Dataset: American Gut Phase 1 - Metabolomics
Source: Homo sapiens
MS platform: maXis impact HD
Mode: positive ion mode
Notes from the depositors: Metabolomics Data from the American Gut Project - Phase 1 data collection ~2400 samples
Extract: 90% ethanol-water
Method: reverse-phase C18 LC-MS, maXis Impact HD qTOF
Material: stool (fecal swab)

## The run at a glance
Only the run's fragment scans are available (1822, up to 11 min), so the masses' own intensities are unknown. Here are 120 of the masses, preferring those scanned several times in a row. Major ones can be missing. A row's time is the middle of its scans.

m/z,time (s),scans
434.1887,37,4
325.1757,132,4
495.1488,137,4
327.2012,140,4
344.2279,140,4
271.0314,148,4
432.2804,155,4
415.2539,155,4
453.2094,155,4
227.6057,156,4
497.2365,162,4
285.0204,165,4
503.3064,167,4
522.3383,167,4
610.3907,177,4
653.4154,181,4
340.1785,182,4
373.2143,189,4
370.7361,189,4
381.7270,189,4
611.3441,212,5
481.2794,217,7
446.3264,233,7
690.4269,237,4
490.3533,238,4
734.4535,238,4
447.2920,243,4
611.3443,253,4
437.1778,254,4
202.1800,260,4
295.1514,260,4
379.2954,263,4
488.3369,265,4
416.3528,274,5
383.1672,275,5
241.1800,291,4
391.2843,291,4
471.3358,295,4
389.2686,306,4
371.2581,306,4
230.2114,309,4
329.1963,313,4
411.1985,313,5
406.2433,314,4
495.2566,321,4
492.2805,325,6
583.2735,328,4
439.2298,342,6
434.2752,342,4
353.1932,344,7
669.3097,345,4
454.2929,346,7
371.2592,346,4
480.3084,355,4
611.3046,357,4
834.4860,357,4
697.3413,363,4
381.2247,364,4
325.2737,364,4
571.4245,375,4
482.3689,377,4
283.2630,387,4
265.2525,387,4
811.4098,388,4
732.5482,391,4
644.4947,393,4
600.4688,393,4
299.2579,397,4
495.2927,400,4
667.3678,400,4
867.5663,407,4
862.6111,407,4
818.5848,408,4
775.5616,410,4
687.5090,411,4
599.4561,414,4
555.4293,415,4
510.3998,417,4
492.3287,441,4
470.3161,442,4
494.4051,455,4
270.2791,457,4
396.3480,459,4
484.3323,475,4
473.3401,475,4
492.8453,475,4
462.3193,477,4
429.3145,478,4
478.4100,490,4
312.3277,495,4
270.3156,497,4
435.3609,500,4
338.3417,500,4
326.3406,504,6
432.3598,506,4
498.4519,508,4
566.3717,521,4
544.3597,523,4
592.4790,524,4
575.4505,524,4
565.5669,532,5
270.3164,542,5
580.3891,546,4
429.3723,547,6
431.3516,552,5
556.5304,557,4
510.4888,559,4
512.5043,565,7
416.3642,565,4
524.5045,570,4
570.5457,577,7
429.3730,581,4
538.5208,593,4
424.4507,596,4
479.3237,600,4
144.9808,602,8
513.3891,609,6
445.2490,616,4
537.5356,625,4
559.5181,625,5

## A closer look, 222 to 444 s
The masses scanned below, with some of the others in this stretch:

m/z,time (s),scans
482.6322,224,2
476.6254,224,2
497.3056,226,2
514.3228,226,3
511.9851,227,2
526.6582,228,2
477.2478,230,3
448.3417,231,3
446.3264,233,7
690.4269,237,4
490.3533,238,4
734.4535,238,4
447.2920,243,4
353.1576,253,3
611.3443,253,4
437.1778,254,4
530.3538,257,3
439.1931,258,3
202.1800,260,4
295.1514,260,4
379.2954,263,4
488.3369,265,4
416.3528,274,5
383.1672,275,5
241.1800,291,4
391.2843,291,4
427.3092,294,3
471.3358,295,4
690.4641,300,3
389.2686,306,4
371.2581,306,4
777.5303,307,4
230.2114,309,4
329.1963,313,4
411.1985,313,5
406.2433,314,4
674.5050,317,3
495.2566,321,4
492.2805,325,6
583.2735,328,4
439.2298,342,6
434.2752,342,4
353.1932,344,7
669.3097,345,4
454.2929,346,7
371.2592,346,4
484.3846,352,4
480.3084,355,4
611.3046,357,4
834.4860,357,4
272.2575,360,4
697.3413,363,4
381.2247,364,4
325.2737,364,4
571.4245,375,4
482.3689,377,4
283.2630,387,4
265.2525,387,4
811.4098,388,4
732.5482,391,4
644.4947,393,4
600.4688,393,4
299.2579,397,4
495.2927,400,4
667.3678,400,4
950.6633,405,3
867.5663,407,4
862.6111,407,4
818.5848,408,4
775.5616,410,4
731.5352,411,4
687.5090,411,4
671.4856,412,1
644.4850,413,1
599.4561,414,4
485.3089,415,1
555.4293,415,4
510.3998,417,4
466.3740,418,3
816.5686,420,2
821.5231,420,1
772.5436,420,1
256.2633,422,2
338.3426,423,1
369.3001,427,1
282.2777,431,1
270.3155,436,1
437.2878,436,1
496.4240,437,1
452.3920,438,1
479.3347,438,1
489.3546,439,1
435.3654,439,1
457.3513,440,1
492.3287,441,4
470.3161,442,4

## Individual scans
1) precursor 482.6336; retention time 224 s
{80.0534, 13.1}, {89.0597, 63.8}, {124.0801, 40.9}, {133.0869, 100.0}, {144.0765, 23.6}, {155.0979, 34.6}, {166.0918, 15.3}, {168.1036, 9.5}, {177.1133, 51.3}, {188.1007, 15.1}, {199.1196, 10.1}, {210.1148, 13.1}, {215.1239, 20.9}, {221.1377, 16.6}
By mass alone: 89.0597 C4H9O2+. Commonly read as 89.0597 (polyethylene glycol unit), though other structures fit. Formula: undetermined. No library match.

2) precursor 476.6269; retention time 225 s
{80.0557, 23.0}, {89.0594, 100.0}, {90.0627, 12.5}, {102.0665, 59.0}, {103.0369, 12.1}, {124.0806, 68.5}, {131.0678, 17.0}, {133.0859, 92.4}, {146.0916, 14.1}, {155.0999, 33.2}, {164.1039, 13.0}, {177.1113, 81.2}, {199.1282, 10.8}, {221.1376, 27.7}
By mass alone: 146.0916 C5H12N3O2+, 133.0859 C6H13O3+, 89.0594 C4H9O2+. Commonly read as 133.0859 (polyethylene glycol unit), 89.0594 (polyethylene glycol unit), though other structures fit. Formula: undetermined. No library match.

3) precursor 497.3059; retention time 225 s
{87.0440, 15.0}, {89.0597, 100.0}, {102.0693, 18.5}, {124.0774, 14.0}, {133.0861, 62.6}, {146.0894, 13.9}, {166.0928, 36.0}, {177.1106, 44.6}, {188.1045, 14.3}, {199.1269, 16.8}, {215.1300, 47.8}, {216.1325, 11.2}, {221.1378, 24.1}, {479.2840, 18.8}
By mass alone: 133.0861 C6H13O3+, 89.0597 C4H9O2+, 87.0440 C4H7O2+. Commonly read as 133.0861 (polyethylene glycol unit), 89.0597 (polyethylene glycol unit), though other structures fit. Formula: undetermined. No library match.

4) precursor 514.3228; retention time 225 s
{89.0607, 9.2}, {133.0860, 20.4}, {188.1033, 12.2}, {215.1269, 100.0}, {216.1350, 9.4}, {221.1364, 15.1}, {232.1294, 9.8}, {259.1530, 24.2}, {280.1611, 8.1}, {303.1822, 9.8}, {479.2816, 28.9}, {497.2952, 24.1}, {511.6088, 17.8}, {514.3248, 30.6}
Ion C23H48NO11+, likely [M+NH4]+ of C23H44O11; structure open. This scan alone may not settle the call.
Structure candidates for C23H44O11 [M+NH4]+, most likely first: O=C(O)CCCCCCCC(=O)OCCOCCOCCOCCOCCOCCOCCO (in silico), p=0.15; none of these, p=0.85
Peak assignments: 514.3248: C23H48NO11+ precursor; 497.2952: C23H45O11+ (loss of NH3); 479.2816: C23H43O10+ (loss of H2O + NH3); 259.1530: C13H23O5+; 215.1269: C11H19O4+; 133.0860: C6H13O3+

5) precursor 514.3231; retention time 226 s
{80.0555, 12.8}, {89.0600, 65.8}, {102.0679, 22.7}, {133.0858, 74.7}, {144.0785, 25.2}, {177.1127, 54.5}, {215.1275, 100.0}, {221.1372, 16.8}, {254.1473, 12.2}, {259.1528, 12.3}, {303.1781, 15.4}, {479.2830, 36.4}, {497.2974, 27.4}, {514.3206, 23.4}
Ion C23H48NO11+, likely [M+NH4]+ of C23H44O11; structure open.
Structure candidates for C23H44O11 [M+NH4]+, most likely first: O=C(O)CCCCCCCC(=O)OCCOCCOCCOCCOCCOCCOCCO (in silico), p=0.18; none of these, p=0.82
Peak assignments: 514.3206: C23H48NO11+ precursor; 497.2974: C23H45O11+ (loss of NH3); 479.2830: C23H43O10+ (loss of H2O + NH3); 259.1528: C13H23O5+; 221.1372: C10H21O5+; 215.1275: C11H19O4+; 177.1127: C8H17O4+; 133.0858: C6H13O3+; 89.0600: C4H9O2+

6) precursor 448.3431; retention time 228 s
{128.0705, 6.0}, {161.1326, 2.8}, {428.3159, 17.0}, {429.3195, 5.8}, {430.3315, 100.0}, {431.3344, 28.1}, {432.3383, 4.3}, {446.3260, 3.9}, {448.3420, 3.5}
Composition C27H46NO4+; not identified further.
Peak assignments: 448.3420: C27H46NO4+ precursor; 430.3315: C27H44NO3+ (loss of H2O); 128.0705: C6H10NO2+

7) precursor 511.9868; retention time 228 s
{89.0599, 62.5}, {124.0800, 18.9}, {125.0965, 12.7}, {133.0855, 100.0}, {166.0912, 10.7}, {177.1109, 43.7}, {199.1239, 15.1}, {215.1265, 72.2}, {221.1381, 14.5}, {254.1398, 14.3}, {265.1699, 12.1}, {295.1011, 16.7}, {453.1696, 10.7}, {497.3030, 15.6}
By mass alone: 125.0965 C8H13O+, 89.0599 C4H9O2+. Commonly read as 89.0599 (polyethylene glycol unit), though other structures fit. Formula: undetermined. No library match.

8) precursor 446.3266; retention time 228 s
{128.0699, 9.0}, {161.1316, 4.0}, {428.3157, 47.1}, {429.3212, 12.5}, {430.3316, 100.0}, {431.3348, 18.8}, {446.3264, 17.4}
Composition C27H44NO4+; not identified further.

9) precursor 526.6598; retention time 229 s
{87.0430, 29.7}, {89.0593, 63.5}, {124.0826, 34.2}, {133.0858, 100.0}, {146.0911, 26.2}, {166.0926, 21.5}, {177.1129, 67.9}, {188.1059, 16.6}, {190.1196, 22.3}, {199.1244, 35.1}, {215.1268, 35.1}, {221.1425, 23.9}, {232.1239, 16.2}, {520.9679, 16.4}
By mass alone: 89.0593 C4H9O2+, 87.0430 C4H7O2+. Commonly read as 89.0593 (polyethylene glycol unit), though other structures fit. Formula: undetermined. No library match.

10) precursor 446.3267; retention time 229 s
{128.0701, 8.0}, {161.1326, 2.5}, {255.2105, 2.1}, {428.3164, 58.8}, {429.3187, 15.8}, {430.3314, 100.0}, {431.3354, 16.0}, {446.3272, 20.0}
Composition C27H44NO4+; not identified further.

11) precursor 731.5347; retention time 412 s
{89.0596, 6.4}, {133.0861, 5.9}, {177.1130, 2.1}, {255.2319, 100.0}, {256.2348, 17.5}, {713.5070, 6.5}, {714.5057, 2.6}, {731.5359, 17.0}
By mass alone: 133.0861 C6H13O3+, 89.0596 C4H9O2+. Formula: undetermined. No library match.

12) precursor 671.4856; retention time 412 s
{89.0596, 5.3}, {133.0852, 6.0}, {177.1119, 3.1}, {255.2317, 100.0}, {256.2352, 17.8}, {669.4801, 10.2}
Ion formula probably C36H72KO8+.
Structure candidates for C36H72O8 [M+K]+, most likely first: CCCCCCCCCCCCCC(=O)OCCOCCOCCOCCOCCOCCOCCCCCCCCCC (in silico), p=0.17; none of these, p=0.83
Peak assignments: 255.2317: C16H31O2+

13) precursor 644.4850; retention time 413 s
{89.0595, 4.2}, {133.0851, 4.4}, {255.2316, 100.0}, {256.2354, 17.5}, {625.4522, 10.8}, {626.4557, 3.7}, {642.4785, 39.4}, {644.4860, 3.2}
Ion formula probably C34H71KNO7+. This ion alone may not settle the call.
Peak assignments: 255.2316: C16H31O2+

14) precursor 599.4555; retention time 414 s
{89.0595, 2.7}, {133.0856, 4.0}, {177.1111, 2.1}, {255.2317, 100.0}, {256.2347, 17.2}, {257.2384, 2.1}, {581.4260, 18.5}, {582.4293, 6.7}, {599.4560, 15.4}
Ion formula probably C31H65O10+. The selected precursor is its M+2 isotope peak.

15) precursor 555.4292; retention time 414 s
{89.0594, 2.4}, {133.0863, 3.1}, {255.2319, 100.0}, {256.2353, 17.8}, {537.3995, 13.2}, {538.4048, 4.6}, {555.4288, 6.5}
Ion formula probably C29H61O9+. The selected precursor is its M+2 isotope peak.

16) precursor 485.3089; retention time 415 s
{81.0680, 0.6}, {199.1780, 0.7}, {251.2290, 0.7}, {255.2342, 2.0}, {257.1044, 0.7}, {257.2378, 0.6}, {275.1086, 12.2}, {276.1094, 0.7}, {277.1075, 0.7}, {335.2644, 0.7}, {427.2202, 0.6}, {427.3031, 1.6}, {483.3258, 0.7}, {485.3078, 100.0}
Ion C24H46NaO8+, likely [M+Na]+ of C24H46O8; structure open. This scan alone may not settle the call.
Structure candidates for C24H46O8 [M+Na]+, most likely first: CCCCCCCCCCCCCC(=O)OCCOCCOCCOCCOCC(=O)O (in silico), p=0.17; none of these, p=0.83
Peak assignments: 485.3078: C24H46NaO8+ precursor; 275.1086: C10H20NaO7+

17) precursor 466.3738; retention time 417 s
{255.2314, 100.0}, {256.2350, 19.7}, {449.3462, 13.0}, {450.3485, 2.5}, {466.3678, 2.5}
[M+NH4]+ of C24H48O7; a weak lead is CCCCCCCCCCCCCC(=O)OCCOCCOCCOCCOCCO or something close to it. Likely class: Fatty Acyls.
Peak assignments: 466.3678: C24H52NO7+ precursor; 449.3462: C24H49O7+ (loss of NH3); 255.2314: C16H31O2+

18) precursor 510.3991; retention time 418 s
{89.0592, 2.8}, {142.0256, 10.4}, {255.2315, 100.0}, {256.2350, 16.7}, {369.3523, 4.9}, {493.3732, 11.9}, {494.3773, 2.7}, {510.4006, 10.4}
[M+NH4]+ of C26H52O8; a weak lead is CCCCCCCCCCCCCC(=O)OCCOCCOCCOCCOCCOCCO or something close to it. Likely class: Fatty Acyls.
Peak assignments: 510.4006: C26H56NO8+ precursor; 493.3732: C26H53O8+ (loss of NH3); 255.2315: C16H31O2+; 142.0256: C6H6O4+•

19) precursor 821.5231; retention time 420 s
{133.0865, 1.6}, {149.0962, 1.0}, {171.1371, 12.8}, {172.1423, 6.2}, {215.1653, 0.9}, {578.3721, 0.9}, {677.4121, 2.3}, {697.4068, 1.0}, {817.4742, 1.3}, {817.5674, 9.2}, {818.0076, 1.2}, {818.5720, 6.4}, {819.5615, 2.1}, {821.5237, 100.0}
Ion C40H78NaO15+, likely [M+Na]+ of C40H78O15; structure open.

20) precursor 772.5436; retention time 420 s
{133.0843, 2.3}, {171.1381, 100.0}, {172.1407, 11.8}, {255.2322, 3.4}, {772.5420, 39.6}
Likely CCCCCCCC(=O)OCCOCCOCCOCCOCCOCCOCCOCCOCCOCCOCCOC(=O)CCCCCCC (C38H74O14, [M+NH4]+). Likely class: Glycerolipids.
Structure candidates for C38H74O14 [M+NH4]+, most likely first: CCCCCCCC(=O)OCCOCCOCCOCCOCCOCCOCCOCCOCCOCCOCCOC(=O)CCCCCCC, p=0.72; CCCCCCCC(=O)OCCOCCOCCOCCOCCOCCOCCOCCOCCOCCOCCOC(=O)C(CC)CCCC, p=0.06; CCCCC(CC)C(=O)OCCOCCOCCOCCOCCOCCOCCOCCOCCOCCOCCOC(=O)C(CC)CCCC, p=0.04; none of these, p=0.18
Peak assignments: 772.5420: C38H78NO14+ precursor; 171.1381: C10H19O2+

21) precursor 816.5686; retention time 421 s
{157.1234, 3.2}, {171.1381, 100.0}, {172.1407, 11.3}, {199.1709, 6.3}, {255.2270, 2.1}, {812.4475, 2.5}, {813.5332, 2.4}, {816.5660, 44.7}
Appears at about the same time as scan 19, and together they fit one molecule, C40H78O15, as [M+Na]+ there and [M+NH4]+ here. The ion is then C40H82NO15+.
Peak assignments: 816.5660: C40H82NO15+ precursor; 171.1381: C10H19O2+

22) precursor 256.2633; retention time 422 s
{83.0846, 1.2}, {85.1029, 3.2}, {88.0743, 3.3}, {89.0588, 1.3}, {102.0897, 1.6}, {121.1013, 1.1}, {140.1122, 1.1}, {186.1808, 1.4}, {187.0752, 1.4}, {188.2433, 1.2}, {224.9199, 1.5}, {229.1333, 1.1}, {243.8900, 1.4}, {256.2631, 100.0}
Ion C16H34NO+, likely [M+H]+ of C16H33NO; structure open.

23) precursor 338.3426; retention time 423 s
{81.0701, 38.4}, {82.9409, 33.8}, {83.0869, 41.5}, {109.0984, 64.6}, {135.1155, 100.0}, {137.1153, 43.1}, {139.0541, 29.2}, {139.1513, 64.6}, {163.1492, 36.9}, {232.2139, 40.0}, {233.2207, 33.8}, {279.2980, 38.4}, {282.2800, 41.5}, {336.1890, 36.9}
Composition C22H44NO+; not identified further. This scan alone may not settle the call.

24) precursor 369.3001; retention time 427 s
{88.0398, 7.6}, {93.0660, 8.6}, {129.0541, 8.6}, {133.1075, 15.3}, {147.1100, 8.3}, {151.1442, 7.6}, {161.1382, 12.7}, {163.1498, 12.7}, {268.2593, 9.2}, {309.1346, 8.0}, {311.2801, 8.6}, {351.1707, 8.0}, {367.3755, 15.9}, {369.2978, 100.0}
Ion formula probably C22H41O4+. This scan alone may not settle the call.

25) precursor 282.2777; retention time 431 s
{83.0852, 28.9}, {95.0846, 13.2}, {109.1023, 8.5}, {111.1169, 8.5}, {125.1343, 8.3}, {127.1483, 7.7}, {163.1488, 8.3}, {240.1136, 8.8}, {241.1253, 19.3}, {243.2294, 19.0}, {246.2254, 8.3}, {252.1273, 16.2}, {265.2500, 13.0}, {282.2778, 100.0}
Composition C18H36NO+; not identified further. This scan alone may not settle the call.

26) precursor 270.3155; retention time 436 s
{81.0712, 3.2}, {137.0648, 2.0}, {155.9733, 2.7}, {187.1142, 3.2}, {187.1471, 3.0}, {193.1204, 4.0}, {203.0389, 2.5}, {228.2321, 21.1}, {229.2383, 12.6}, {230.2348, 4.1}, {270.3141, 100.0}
Ion formula probably C18H40N+.

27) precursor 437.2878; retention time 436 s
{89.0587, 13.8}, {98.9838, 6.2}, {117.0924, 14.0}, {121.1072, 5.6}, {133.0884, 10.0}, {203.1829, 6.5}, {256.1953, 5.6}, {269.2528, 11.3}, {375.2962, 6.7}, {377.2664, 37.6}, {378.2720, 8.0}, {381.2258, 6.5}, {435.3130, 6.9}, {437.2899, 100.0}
Ion formula probably C25H41O6+. This scan alone may not settle the call.

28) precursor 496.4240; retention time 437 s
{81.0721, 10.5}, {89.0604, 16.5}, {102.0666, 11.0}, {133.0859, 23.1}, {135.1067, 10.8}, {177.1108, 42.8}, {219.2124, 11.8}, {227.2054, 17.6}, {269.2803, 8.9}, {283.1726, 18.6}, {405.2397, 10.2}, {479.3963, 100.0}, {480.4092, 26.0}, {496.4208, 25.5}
Ion formula probably C26H58NO7+. This scan alone may not settle the call.

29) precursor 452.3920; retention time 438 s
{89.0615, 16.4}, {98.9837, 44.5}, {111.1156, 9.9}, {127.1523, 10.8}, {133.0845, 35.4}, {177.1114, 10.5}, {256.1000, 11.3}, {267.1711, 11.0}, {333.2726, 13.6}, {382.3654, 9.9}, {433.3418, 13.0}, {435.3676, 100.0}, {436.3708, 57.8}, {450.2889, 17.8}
Ion formula probably C24H54NO6+. This scan alone may not settle the call. Some main peaks are unassigned, so the spectrum may be mixed.

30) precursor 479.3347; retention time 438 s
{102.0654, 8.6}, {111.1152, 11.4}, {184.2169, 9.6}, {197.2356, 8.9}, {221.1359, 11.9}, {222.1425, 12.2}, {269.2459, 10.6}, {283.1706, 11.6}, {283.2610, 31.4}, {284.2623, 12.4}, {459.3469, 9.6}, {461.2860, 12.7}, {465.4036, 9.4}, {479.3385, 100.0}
Ion formula probably C28H47O6+. This scan alone may not settle the call.

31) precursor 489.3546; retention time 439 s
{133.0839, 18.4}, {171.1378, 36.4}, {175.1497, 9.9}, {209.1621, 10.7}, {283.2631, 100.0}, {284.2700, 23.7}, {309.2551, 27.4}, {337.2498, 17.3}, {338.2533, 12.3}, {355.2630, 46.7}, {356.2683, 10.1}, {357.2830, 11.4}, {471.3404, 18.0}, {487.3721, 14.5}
Ion formula probably C30H49O5+. This scan alone may not settle the call.
Peak assignments: 355.2630: C24H35O2+; 283.2631: C18H35O2+; 171.1378: C10H19O2+

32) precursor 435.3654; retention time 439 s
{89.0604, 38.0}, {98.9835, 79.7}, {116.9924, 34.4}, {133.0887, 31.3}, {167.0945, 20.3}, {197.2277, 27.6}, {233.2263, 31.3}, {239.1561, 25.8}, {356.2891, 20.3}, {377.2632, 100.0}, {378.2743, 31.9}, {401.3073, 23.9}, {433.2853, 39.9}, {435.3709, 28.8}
Ion formula probably C24H51O6+. This scan alone may not settle the call. Some main peaks are unassigned, so the spectrum may be mixed.

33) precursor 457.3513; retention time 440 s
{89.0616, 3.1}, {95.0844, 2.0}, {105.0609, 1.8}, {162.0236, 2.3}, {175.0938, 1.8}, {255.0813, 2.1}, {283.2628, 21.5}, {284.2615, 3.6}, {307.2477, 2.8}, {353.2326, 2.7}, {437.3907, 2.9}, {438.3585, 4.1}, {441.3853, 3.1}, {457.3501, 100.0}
Ion formula probably C26H49O6+.
Peak assignments: 457.3501: C26H49O6+ precursor; 307.2477: C16H35O5+; 283.2628: C18H35O2+; 95.0844: C7H11+

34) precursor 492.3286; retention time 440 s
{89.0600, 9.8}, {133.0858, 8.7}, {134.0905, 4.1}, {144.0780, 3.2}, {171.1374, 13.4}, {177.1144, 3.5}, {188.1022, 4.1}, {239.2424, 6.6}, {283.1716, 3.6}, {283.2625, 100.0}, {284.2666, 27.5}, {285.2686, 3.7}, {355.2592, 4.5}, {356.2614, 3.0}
Ion formula probably C28H46NO6+. This scan alone may not settle the call.
Peak assignments: 283.2625: C18H35O2+; 171.1374: C10H19O2+

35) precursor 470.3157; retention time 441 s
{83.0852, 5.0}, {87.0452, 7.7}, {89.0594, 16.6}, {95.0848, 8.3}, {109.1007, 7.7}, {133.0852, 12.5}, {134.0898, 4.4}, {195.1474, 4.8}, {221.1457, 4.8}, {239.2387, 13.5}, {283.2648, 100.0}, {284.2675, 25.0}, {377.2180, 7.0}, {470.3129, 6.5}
By mass alone: 109.1007 C8H13+, 95.0848 C7H11+, 89.0594 C4H9O2+. Commonly read as 89.0594 (polyethylene glycol unit), though other structures fit. Formula: undetermined. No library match.

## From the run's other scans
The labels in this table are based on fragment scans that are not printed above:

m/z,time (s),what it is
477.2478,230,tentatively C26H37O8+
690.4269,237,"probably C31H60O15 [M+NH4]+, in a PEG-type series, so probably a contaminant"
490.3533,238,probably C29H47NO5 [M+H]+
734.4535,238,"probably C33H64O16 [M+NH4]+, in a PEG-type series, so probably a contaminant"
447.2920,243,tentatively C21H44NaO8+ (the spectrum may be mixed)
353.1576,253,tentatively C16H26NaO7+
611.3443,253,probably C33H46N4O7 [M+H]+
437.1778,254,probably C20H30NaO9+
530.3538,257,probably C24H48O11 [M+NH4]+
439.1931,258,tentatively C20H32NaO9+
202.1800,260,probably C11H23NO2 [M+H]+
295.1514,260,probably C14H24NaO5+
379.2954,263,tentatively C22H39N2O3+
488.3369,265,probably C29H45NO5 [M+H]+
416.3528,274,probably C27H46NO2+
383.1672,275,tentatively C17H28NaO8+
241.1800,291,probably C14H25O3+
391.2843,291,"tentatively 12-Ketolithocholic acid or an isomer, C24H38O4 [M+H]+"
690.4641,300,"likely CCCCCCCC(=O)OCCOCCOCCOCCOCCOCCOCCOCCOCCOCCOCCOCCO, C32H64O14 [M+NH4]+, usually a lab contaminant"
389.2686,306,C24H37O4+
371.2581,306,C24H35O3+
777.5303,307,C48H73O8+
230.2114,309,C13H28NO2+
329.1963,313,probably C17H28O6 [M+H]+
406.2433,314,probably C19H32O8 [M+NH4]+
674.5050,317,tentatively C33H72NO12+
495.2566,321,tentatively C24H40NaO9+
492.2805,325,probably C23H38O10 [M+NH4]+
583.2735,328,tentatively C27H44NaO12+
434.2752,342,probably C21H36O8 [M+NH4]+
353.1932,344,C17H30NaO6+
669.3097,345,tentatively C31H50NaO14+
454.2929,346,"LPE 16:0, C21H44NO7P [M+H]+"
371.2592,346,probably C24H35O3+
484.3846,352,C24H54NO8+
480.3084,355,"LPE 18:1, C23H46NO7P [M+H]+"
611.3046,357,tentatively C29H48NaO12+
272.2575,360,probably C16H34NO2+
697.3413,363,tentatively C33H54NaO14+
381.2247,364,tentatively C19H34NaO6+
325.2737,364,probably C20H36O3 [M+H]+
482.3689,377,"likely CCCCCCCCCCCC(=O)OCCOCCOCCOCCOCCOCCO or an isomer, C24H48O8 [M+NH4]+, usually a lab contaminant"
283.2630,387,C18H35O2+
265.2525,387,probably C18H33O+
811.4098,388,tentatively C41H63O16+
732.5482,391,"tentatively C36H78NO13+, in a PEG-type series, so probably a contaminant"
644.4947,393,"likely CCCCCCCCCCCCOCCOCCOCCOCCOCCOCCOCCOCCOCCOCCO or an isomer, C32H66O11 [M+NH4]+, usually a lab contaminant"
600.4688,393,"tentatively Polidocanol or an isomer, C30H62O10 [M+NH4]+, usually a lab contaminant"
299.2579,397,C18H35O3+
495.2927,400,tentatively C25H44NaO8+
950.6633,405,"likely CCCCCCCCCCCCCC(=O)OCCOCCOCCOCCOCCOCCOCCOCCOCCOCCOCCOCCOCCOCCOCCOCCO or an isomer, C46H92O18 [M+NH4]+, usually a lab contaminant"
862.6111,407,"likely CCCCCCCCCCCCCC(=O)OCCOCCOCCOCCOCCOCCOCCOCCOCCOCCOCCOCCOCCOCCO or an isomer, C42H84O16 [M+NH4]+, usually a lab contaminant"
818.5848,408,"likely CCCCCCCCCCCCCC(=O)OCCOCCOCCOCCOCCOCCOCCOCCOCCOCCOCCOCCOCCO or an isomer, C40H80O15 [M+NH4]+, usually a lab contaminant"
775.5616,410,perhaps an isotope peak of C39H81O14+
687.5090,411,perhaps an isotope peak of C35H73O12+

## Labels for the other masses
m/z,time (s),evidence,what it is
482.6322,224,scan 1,unknown
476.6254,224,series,"probably an ethoxylated polymer, one of a series 44.026 Da apart in neutral mass"
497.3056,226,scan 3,unknown
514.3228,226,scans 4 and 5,probably C23H44O11 [M+NH4]+
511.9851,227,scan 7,unknown
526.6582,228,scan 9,unknown
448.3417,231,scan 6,C27H46NO4+
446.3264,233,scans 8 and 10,probably C27H44NO4+
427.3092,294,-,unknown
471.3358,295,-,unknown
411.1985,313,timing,probably [M+Na]+ of the molecule that gives 406.2433 (C19H32O8)
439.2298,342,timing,probably [M+Na]+ of the molecule that gives 434.2752 (C21H36O8)
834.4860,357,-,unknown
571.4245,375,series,"probably an ethoxylated polymer, one of a series 44.026 Da apart in neutral mass"
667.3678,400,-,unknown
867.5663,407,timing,"probably [M+Na]+ of the molecule that gives 862.6111 (C42H84O16), usually a lab contaminant"
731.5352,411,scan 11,unknown
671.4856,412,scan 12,tentatively C36H72KO8+
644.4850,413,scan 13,tentatively C34H71KNO7+
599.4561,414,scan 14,perhaps an isotope peak of C31H65O10+
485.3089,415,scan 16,probably C24H46O8 [M+Na]+
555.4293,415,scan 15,perhaps an isotope peak of C29H61O9+
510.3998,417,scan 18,"tentatively CCCCCCCCCCCCCC(=O)OCCOCCOCCOCCOCCOCCO or an isomer, C26H52O8 [M+NH4]+, usually a lab contaminant"
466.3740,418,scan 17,"tentatively CCCCCCCCCCCCCC(=O)OCCOCCOCCOCCOCCO or an isomer, C24H48O7 [M+NH4]+, usually a lab contaminant"
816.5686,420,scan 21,probably C40H78O15 [M+NH4]+
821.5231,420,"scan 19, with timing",probably [M+Na]+ of the molecule that gives 816.5686 (C40H78O15)
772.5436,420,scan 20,"likely CCCCCCCC(=O)OCCOCCOCCOCCOCCOCCOCCOCCOCCOCCOCCOC(=O)CCCCCCC, C38H74O14 [M+NH4]+, usually a lab contaminant"
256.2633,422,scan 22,probably C16H33NO [M+H]+
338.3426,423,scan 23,probably C22H44NO+
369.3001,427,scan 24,tentatively C22H41O4+
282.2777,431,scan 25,probably C18H36NO+
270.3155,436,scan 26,tentatively C18H40N+
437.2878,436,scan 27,tentatively C25H41O6+
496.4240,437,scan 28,tentatively C26H58NO7+
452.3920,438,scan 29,tentatively C24H54NO6+ (the spectrum may be mixed)
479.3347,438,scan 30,tentatively C28H47O6+
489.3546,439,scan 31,tentatively C30H49O5+
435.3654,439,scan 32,tentatively C24H51O6+ (the spectrum may be mixed)
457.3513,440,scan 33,tentatively C26H49O6+
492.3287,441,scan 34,tentatively C28H46NO6+
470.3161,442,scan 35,unknown

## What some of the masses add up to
- At 314 s, 2 masses probably come from one molecule, C19H32O8: 406.2433 [M+NH4]+ and 411.1985 [M+Na]+.
- At 342 s, 2 masses probably come from one molecule, C21H36O8: 434.2752 [M+NH4]+ and 439.2298 [M+Na]+.
- At 407 s, 2 masses probably come from one molecule, likely CCCCCCCCCCCCCC(=O)OCCOCCOCCOCCOCCOCCOCCOCCOCCOCCOCCOCCOCCOCCO or an isomer (C42H84O16), usually a lab contaminant: 862.6111 [M+NH4]+ and 867.5663 [M+Na]+.
- At 420 s, 2 masses probably come from one molecule, C40H78O15: 816.5686 [M+NH4]+ and 821.5231 [M+Na]+.